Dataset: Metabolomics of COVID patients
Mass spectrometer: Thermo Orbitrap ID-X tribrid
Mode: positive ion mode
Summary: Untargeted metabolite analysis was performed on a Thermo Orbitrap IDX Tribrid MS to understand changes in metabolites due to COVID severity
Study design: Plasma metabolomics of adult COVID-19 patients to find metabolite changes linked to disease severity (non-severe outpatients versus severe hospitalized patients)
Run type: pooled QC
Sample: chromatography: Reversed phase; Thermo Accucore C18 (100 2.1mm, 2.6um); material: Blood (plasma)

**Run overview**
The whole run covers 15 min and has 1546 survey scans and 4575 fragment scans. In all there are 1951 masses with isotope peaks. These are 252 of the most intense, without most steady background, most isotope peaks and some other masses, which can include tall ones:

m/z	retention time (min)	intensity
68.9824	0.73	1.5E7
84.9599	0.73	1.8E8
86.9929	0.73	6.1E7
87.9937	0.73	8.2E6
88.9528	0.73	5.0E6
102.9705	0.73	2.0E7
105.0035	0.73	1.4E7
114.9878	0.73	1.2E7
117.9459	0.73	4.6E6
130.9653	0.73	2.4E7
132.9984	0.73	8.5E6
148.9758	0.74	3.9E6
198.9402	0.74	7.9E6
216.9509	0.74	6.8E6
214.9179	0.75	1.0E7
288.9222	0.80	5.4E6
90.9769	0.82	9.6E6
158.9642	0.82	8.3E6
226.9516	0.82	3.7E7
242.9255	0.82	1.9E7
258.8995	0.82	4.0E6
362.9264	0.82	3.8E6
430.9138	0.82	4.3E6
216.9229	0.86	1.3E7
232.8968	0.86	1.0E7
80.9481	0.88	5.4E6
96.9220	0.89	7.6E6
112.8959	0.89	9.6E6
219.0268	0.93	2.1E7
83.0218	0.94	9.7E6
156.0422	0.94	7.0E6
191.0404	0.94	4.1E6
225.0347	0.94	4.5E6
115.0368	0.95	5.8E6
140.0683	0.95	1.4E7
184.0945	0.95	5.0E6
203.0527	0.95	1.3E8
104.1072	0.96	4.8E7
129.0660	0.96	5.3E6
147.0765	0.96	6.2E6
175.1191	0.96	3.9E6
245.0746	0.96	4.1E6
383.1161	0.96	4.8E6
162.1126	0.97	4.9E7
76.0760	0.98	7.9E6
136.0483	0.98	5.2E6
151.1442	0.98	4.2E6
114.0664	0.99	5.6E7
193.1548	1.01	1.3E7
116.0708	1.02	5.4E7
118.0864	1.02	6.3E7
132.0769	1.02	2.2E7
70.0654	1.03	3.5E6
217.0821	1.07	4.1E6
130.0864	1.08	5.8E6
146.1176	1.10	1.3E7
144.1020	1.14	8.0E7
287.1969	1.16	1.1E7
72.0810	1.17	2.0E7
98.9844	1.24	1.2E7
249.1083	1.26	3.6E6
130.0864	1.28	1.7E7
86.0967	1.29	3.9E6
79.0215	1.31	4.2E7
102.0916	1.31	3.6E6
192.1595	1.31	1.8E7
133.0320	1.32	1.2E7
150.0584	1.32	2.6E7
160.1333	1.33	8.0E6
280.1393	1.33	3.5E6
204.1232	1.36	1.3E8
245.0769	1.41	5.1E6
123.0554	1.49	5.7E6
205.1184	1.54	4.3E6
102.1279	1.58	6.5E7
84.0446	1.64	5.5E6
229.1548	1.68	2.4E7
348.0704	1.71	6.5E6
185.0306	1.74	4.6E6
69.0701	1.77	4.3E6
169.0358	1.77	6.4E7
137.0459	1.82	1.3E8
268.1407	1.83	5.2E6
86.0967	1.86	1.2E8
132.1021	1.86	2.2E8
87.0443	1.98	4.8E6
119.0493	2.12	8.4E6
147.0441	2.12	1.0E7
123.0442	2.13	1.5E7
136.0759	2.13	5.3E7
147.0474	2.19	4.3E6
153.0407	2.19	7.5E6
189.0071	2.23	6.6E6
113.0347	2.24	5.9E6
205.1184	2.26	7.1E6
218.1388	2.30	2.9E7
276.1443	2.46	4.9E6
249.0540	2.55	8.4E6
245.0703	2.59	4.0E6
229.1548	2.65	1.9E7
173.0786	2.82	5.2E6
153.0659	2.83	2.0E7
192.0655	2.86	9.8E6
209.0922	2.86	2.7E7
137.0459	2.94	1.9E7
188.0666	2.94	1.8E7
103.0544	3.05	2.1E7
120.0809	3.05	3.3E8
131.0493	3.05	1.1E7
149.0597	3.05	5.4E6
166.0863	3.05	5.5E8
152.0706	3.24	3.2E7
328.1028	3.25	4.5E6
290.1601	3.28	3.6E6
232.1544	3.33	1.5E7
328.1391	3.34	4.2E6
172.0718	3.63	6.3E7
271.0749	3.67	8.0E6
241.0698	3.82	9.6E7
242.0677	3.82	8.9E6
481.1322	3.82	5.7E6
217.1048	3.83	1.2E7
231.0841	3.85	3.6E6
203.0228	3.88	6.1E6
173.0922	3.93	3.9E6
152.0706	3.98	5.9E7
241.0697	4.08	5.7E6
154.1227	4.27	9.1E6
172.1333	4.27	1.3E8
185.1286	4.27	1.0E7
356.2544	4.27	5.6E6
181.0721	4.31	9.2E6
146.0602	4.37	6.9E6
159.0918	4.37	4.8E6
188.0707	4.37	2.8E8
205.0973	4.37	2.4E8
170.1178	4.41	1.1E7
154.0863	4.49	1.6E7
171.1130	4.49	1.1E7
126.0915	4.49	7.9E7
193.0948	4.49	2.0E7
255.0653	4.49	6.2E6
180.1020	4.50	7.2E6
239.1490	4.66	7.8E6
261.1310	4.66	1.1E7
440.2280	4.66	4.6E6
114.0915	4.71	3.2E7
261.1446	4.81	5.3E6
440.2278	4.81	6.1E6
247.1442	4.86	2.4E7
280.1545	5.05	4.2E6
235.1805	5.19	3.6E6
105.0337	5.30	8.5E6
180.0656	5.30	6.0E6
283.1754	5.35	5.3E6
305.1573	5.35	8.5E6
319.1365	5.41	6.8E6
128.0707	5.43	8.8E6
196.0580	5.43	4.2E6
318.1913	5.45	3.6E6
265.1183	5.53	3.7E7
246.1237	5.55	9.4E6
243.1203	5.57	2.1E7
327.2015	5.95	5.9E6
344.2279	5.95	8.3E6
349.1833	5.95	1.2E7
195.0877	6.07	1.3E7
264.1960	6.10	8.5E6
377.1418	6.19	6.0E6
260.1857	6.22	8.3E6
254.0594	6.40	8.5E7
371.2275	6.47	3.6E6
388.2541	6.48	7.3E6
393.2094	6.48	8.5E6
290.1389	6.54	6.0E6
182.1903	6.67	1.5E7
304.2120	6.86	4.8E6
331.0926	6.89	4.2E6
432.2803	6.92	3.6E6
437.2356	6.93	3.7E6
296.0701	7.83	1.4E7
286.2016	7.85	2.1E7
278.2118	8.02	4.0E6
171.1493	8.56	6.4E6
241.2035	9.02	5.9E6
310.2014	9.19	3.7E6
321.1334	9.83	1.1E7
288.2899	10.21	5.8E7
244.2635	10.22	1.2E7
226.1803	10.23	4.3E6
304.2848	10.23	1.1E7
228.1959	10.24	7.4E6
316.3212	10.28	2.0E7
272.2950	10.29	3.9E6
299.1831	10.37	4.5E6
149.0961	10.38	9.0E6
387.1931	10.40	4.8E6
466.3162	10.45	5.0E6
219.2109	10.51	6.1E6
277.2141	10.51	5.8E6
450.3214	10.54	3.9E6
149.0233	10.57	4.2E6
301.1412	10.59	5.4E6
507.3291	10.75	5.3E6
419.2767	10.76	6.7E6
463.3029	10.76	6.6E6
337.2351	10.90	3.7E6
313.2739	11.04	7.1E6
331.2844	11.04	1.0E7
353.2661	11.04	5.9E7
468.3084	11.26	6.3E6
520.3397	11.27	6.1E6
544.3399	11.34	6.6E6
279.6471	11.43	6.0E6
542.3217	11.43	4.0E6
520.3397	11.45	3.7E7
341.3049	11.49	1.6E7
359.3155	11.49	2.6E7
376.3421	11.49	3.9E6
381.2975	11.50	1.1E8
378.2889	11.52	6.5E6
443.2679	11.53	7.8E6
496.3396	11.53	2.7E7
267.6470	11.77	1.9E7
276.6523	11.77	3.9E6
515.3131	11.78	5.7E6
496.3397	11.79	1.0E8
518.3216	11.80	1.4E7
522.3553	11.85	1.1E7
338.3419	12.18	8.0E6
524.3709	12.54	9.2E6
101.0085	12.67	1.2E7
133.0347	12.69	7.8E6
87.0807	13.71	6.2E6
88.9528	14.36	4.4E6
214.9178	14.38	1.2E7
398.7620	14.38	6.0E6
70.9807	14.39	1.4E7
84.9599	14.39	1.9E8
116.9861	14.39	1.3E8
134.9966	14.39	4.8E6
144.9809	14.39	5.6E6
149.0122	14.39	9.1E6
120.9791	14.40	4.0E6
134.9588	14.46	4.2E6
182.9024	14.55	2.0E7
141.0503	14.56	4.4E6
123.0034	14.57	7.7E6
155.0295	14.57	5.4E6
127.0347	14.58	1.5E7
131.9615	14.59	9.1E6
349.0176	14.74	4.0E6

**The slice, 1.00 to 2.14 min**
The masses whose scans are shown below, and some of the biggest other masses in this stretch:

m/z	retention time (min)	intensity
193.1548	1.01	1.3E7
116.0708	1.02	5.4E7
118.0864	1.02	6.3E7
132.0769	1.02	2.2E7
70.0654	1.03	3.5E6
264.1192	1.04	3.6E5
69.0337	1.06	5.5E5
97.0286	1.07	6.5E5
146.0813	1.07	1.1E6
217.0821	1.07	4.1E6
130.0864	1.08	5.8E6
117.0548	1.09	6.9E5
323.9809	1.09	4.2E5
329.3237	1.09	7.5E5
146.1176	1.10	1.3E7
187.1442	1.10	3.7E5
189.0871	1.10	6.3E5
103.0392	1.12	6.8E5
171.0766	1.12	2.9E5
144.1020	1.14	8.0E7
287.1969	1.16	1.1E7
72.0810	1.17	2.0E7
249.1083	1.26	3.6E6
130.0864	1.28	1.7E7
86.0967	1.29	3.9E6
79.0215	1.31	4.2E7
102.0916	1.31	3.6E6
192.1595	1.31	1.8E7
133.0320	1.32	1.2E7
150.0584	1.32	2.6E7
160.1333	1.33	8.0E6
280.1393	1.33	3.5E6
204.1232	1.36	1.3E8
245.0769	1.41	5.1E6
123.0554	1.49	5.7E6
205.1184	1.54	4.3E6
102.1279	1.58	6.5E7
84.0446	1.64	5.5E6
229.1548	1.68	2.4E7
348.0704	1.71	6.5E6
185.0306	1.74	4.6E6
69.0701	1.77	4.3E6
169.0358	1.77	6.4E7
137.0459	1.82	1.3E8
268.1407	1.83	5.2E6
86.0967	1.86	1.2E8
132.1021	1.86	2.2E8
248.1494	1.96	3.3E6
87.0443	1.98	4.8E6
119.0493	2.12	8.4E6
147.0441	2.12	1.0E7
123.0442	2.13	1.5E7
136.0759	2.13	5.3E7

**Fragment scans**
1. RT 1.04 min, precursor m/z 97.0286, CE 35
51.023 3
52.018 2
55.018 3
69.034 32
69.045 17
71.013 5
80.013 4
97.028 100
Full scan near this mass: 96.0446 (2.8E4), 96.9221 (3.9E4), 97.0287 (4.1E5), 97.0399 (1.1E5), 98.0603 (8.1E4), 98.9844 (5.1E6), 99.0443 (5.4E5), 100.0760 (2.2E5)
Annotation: Mass differences fit CO to 69.034. C5H5O2+; most likely C5H4O2 as [M+H]+. No structure assigned.
Possible structures for C5H4O2 [M+H]+ (probability): 4-Pyrone, O=c1ccocc1, p=45%; C#CC(=O)C=CO (in silico), p=5%; C=COC#CC=O (in silico), p=3%; something else, p=47%

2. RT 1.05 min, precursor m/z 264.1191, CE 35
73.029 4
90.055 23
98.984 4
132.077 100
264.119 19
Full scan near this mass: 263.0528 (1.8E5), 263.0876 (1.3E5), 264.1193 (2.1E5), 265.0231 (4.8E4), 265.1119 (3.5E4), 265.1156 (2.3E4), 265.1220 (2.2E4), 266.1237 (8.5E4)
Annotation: Assigned ions: 132.077 C4H10N3O2+, 90.055 C3H8NO2+, 73.029 C3H5O2+. C9H18N3O6+; most likely C9H17N3O6 as [M+H]+. No structure assigned. Likely class: Carboxylic acids and derivatives.
Possible structures for C9H17N3O6 [M+H]+ (probability): Creatine riboside, CN(CC(=O)O)C(N)=NC1OC(CO)C(O)C1O, p=50%; CN(CC(=O)OC1OCC(O)C(O)C1O)C(=N)N (in silico), p=3%; something else, p=47%

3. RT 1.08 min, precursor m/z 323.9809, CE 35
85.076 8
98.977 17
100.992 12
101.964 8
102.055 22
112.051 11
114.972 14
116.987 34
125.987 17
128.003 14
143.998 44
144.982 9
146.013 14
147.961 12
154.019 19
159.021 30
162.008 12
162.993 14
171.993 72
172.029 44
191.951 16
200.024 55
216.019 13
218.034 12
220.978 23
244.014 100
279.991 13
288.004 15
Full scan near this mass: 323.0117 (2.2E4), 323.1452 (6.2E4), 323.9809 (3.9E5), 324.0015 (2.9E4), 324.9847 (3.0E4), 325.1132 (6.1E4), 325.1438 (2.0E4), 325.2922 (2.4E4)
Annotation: Mass differences fit HCl to 288.004, CO2 to 279.991. Small ions: 112.051 C4H6N3O+, 102.055 C4H8NO2+, 85.076 C4H9N2+. Formula: undetermined. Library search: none.

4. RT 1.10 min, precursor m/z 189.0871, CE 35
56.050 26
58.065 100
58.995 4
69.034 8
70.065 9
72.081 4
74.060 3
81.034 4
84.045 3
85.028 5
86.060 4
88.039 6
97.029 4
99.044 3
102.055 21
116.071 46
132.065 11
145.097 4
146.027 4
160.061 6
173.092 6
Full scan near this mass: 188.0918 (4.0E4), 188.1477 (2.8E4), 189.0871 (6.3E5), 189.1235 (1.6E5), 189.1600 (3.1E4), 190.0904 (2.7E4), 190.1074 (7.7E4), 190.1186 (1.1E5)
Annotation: Composition C7H13N2O4+; not identified further. Likely class: Carboxylic acids and derivatives.

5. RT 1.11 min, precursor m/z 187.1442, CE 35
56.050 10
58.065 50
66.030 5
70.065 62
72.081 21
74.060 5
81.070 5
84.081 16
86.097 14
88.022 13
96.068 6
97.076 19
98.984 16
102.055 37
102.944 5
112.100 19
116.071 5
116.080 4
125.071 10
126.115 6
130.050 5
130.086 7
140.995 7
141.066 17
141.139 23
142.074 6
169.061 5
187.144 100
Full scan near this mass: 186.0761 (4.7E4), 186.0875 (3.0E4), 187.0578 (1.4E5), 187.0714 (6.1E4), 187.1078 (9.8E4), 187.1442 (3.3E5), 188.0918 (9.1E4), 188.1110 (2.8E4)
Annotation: Assigned ions: 141.139 C8H17N2+, 102.055 C4H8NO2+, 70.065 C4H8N+, 58.065 C3H8N+. Composition C9H19N2O2+; not identified further.

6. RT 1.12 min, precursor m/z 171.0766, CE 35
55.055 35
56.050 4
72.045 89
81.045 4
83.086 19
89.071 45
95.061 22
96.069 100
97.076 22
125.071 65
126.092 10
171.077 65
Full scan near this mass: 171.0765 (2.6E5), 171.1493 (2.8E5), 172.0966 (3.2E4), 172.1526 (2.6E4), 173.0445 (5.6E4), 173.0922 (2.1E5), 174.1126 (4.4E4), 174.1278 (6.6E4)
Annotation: Mass differences fit CH2O2 to 125.071. [M+H]+ of C7H10N2O3; best candidate, uncertain: 1-methyl-5-imidazolelactic acid, Cn1cncc1CC(O)C(=O)O. Likely class: Azoles. The spectrum may be mixed.
Possible structures for C7H10N2O3 [M+H]+ (probability): 1-methyl-5-imidazolelactic acid, Cn1cncc1CC(O)C(=O)O, p=62%; 2-hydroxy-3-(1-methylimidazol-4-yl)propanoic acid, Cn1cnc(CC(O)C(=O)O)c1, p=7%; something else, p=31%

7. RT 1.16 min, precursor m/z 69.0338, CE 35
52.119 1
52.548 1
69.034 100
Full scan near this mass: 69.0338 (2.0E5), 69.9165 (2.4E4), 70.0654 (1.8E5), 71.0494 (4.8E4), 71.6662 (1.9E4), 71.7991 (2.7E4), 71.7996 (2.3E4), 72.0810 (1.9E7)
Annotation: Comes out with scan 1, which has this ion among its fragments, so it may be a piece broken off in the ion source. Going by this scan only: Ion formula probably C4H5O+. Possibly formed in the source.

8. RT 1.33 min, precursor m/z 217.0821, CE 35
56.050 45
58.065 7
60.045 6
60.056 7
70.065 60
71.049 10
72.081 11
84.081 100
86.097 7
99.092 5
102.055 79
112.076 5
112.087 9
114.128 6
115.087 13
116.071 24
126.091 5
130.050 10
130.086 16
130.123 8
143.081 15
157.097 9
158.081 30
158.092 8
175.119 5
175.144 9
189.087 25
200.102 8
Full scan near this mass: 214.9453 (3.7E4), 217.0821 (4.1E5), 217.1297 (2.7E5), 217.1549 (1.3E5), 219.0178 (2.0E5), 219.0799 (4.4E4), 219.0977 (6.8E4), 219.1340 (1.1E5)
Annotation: Composition C8H13N2O5+; not identified further.
Possible structures for C8H14N2O6 [M+H-H2O]+ (probability): Ethylenediaminetriacetic acid, O=C(O)CNCCN(CC(=O)O)CC(=O)O, p=15%; something else, p=85%

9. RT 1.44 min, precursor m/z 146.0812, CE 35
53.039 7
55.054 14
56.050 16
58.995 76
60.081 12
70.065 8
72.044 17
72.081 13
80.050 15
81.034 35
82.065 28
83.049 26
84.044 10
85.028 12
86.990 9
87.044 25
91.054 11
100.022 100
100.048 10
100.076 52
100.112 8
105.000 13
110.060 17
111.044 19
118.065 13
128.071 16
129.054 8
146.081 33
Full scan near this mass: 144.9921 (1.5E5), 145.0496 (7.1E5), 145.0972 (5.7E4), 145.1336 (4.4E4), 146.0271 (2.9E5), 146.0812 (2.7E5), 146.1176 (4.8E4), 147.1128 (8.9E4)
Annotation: Mass differences fit CH2O2 to 100.076. Fragment formulas: 100.076 C5H10NO+, 81.034 C5H5O+. C6H12NO3+; most likely C6H11NO3 as [M+H]+. No structure assigned. The spectrum may be mixed.

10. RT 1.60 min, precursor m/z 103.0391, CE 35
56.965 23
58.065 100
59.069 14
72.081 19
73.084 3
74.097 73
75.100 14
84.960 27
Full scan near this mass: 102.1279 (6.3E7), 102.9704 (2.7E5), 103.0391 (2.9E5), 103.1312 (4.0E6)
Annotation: Ion formula probably C4H7O3+. Possibly formed in the source. The spectrum may be mixed.

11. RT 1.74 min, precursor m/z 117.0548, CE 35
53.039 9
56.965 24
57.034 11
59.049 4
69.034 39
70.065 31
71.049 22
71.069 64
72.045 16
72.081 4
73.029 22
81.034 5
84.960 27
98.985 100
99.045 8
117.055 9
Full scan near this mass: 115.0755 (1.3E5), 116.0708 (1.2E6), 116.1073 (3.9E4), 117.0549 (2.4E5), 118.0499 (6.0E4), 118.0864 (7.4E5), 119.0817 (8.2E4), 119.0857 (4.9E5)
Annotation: Mass differences fit CH2O2 to 71.049, C2H4O2 to 57.034. Small ions: 73.029 C3H5O2+, 72.045 C3H6NO+, 71.049 C4H7O+, 69.034 C4H5O+, 57.034 C3H5O+. Formula: undetermined. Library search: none.

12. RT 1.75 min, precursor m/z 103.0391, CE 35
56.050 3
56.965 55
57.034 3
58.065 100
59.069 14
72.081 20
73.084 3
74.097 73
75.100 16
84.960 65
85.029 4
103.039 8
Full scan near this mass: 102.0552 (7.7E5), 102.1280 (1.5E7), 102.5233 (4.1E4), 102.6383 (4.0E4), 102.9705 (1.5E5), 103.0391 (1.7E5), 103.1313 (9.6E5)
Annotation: Ion formula probably C4H7O3+. This spectrum alone may not be enough to confirm it. The spectrum may be mixed.

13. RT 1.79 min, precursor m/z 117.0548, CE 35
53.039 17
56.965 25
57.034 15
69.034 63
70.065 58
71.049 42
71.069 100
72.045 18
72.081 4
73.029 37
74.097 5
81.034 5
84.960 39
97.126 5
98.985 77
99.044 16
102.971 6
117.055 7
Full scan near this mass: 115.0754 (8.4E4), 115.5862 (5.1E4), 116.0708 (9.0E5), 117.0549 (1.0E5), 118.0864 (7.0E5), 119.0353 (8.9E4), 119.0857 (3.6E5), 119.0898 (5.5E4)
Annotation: Mass differences fit H2O to 99.044, CH2O2 to 71.049, C2H4O2 to 57.034, CH2O2 + H2O to 53.039. Small ions: 73.029 C3H5O2+, 72.045 C3H6NO+, 71.049 C4H7O+, 69.034 C4H5O+, 53.039 C4H5+. Formula: undetermined. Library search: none.

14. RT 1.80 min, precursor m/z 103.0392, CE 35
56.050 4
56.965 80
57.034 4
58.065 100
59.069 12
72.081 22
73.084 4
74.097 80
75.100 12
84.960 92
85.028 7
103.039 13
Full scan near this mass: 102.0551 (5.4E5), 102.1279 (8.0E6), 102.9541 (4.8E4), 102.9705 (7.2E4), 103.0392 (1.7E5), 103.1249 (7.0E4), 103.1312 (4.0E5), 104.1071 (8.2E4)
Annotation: Ion formula probably C4H7O3+. This spectrum alone may not be enough to confirm it. The spectrum may be mixed.

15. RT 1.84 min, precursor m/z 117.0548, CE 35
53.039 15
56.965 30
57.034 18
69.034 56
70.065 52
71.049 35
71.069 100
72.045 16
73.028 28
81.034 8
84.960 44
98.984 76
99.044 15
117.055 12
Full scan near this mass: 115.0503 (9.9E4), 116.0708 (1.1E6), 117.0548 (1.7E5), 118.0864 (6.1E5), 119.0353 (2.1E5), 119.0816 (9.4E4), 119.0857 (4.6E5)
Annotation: Mass differences fit H2O to 99.044, CH2O2 to 71.049, C2H4O2 to 57.034, CH2O2 + H2O to 53.039. Small ions: 73.028 C3H5O2+, 72.045 C3H6NO+, 71.049 C4H7O+, 69.034 C4H5O+, 57.034 C3H5O+. Formula: undetermined. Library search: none.

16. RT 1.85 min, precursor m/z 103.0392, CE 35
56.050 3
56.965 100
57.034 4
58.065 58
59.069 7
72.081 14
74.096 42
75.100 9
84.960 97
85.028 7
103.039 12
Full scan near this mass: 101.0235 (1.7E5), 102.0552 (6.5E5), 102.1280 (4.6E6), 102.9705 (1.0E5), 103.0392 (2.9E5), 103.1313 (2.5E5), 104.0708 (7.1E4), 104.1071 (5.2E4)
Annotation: Ion formula probably C4H7O3+. This spectrum alone may not be enough to confirm it. Much of the strong signal is not assigned to this ion. The spectrum may be mixed.

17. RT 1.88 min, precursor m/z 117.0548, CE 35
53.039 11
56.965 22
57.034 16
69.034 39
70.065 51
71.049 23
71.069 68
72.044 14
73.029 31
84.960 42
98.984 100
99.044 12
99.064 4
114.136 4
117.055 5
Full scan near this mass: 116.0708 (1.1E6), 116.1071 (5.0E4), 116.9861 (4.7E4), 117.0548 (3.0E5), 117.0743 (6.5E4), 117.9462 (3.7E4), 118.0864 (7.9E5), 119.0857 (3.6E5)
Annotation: Mass differences fit H2O to 99.044, CH2O2 to 71.049, C2H4O2 to 57.034, CH2O2 + H2O to 53.039. Small ions: 73.029 C3H5O2+, 72.044 C3H6NO+, 71.049 C4H7O+, 69.034 C4H5O+, 57.034 C3H5O+. Formula: undetermined. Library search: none.

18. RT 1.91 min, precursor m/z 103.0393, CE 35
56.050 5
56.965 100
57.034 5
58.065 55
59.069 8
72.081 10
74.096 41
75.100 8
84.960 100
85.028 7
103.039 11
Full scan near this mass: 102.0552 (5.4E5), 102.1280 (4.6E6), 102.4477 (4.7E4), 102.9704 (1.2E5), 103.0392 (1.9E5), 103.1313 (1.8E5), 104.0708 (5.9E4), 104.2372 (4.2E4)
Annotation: Ion formula probably C4H7O3+. This spectrum alone may not be enough to confirm it. Much of the strong signal is not assigned to this ion. The spectrum may be mixed.

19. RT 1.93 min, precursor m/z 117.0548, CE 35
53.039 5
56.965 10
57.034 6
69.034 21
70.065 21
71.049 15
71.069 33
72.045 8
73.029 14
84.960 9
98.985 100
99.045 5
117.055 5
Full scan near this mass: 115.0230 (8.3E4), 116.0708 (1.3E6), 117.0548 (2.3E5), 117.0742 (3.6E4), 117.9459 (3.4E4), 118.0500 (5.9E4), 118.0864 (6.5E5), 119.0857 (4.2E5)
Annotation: Mass differences fit CH2O2 to 71.049. Small ions: 73.029 C3H5O2+, 72.045 C3H6NO+, 71.049 C4H7O+, 69.034 C4H5O+, 57.034 C3H5O+. Formula: undetermined. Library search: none.

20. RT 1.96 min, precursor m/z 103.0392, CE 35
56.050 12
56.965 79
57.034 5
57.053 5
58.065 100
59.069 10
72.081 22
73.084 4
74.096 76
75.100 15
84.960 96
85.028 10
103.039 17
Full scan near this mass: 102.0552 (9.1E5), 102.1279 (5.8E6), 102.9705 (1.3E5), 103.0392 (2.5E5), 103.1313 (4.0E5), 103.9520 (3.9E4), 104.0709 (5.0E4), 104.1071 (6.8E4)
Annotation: Ion formula probably C4H7O3+. This spectrum alone may not be enough to confirm it. The spectrum may be mixed.

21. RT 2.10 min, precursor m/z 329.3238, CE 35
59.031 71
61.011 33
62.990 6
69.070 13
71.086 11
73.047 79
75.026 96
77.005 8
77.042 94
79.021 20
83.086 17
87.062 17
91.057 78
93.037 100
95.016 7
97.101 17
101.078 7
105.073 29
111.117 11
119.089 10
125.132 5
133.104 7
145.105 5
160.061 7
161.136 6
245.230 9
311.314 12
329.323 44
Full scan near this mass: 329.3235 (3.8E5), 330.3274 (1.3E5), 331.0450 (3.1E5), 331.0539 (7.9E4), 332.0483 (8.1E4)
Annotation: Mass differences fit H2O to 311.314. Small ions: 111.117 C8H15+, 97.101 C7H13+, 83.086 C6H11+, 71.086 C5H11+, 69.070 C5H9+. Formula: undetermined. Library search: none.

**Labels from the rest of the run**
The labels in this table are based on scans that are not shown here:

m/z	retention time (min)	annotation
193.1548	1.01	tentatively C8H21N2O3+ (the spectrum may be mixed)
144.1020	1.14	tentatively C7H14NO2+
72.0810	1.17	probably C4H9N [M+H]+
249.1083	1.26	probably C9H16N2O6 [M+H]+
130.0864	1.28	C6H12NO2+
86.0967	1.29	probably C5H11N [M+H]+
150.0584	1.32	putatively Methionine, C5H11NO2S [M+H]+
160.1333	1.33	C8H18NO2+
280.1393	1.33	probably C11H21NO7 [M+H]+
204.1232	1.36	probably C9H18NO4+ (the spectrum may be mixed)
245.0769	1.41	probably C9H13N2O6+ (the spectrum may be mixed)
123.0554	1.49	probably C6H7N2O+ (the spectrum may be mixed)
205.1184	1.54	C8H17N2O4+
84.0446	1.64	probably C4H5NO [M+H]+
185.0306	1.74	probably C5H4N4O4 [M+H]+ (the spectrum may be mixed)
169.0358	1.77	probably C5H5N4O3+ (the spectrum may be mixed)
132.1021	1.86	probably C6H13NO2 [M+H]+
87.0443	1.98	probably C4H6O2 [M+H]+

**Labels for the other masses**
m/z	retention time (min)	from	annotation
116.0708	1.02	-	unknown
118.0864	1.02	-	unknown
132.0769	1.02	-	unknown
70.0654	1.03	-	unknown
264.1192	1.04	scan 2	probably C9H17N3O6 [M+H]+
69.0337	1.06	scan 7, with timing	C4H5O+, probably an in-source fragment of the molecule that gives 97.0286 (C5H4O2)
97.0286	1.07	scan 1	probably C5H4O2 [M+H]+
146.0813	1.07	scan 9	probably C6H11NO3 [M+H]+ (the spectrum may be mixed)
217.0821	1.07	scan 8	C8H13N2O5+
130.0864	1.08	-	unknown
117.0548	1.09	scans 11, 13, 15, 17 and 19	unknown
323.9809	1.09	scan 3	unknown
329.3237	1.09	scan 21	unknown
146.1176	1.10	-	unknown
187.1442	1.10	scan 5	C9H19N2O2+
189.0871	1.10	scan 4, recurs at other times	C7H13N2O4+ (perhaps background, or a peak's tail)
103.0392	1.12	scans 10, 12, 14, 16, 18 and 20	tentatively C4H7O3+ (the spectrum may be mixed)
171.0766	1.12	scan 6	tentatively 1-methyl-5-imidazolelactic acid, C7H10N2O3 [M+H]+ (the spectrum may be mixed)
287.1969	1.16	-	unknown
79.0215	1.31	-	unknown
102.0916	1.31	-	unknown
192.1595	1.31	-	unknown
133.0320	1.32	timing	probably [M+H-NH3]+ of the molecule that gives 150.0584 (putatively Methionine)
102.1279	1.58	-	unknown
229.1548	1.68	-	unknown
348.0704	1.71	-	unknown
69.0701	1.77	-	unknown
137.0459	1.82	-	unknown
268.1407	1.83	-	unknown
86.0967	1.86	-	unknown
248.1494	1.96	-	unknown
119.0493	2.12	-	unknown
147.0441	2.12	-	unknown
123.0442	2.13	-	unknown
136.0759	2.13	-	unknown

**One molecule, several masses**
- At 1.07 min, 2 masses probably come from one molecule, C5H4O2: 97.0286 [M+H]+ and 69.0337 fragment.
- At 1.32 min, 2 masses probably come from one molecule, putatively Methionine (C5H11NO2S): 150.0584 [M+H]+ and 133.0320 [M+H-NH3]+.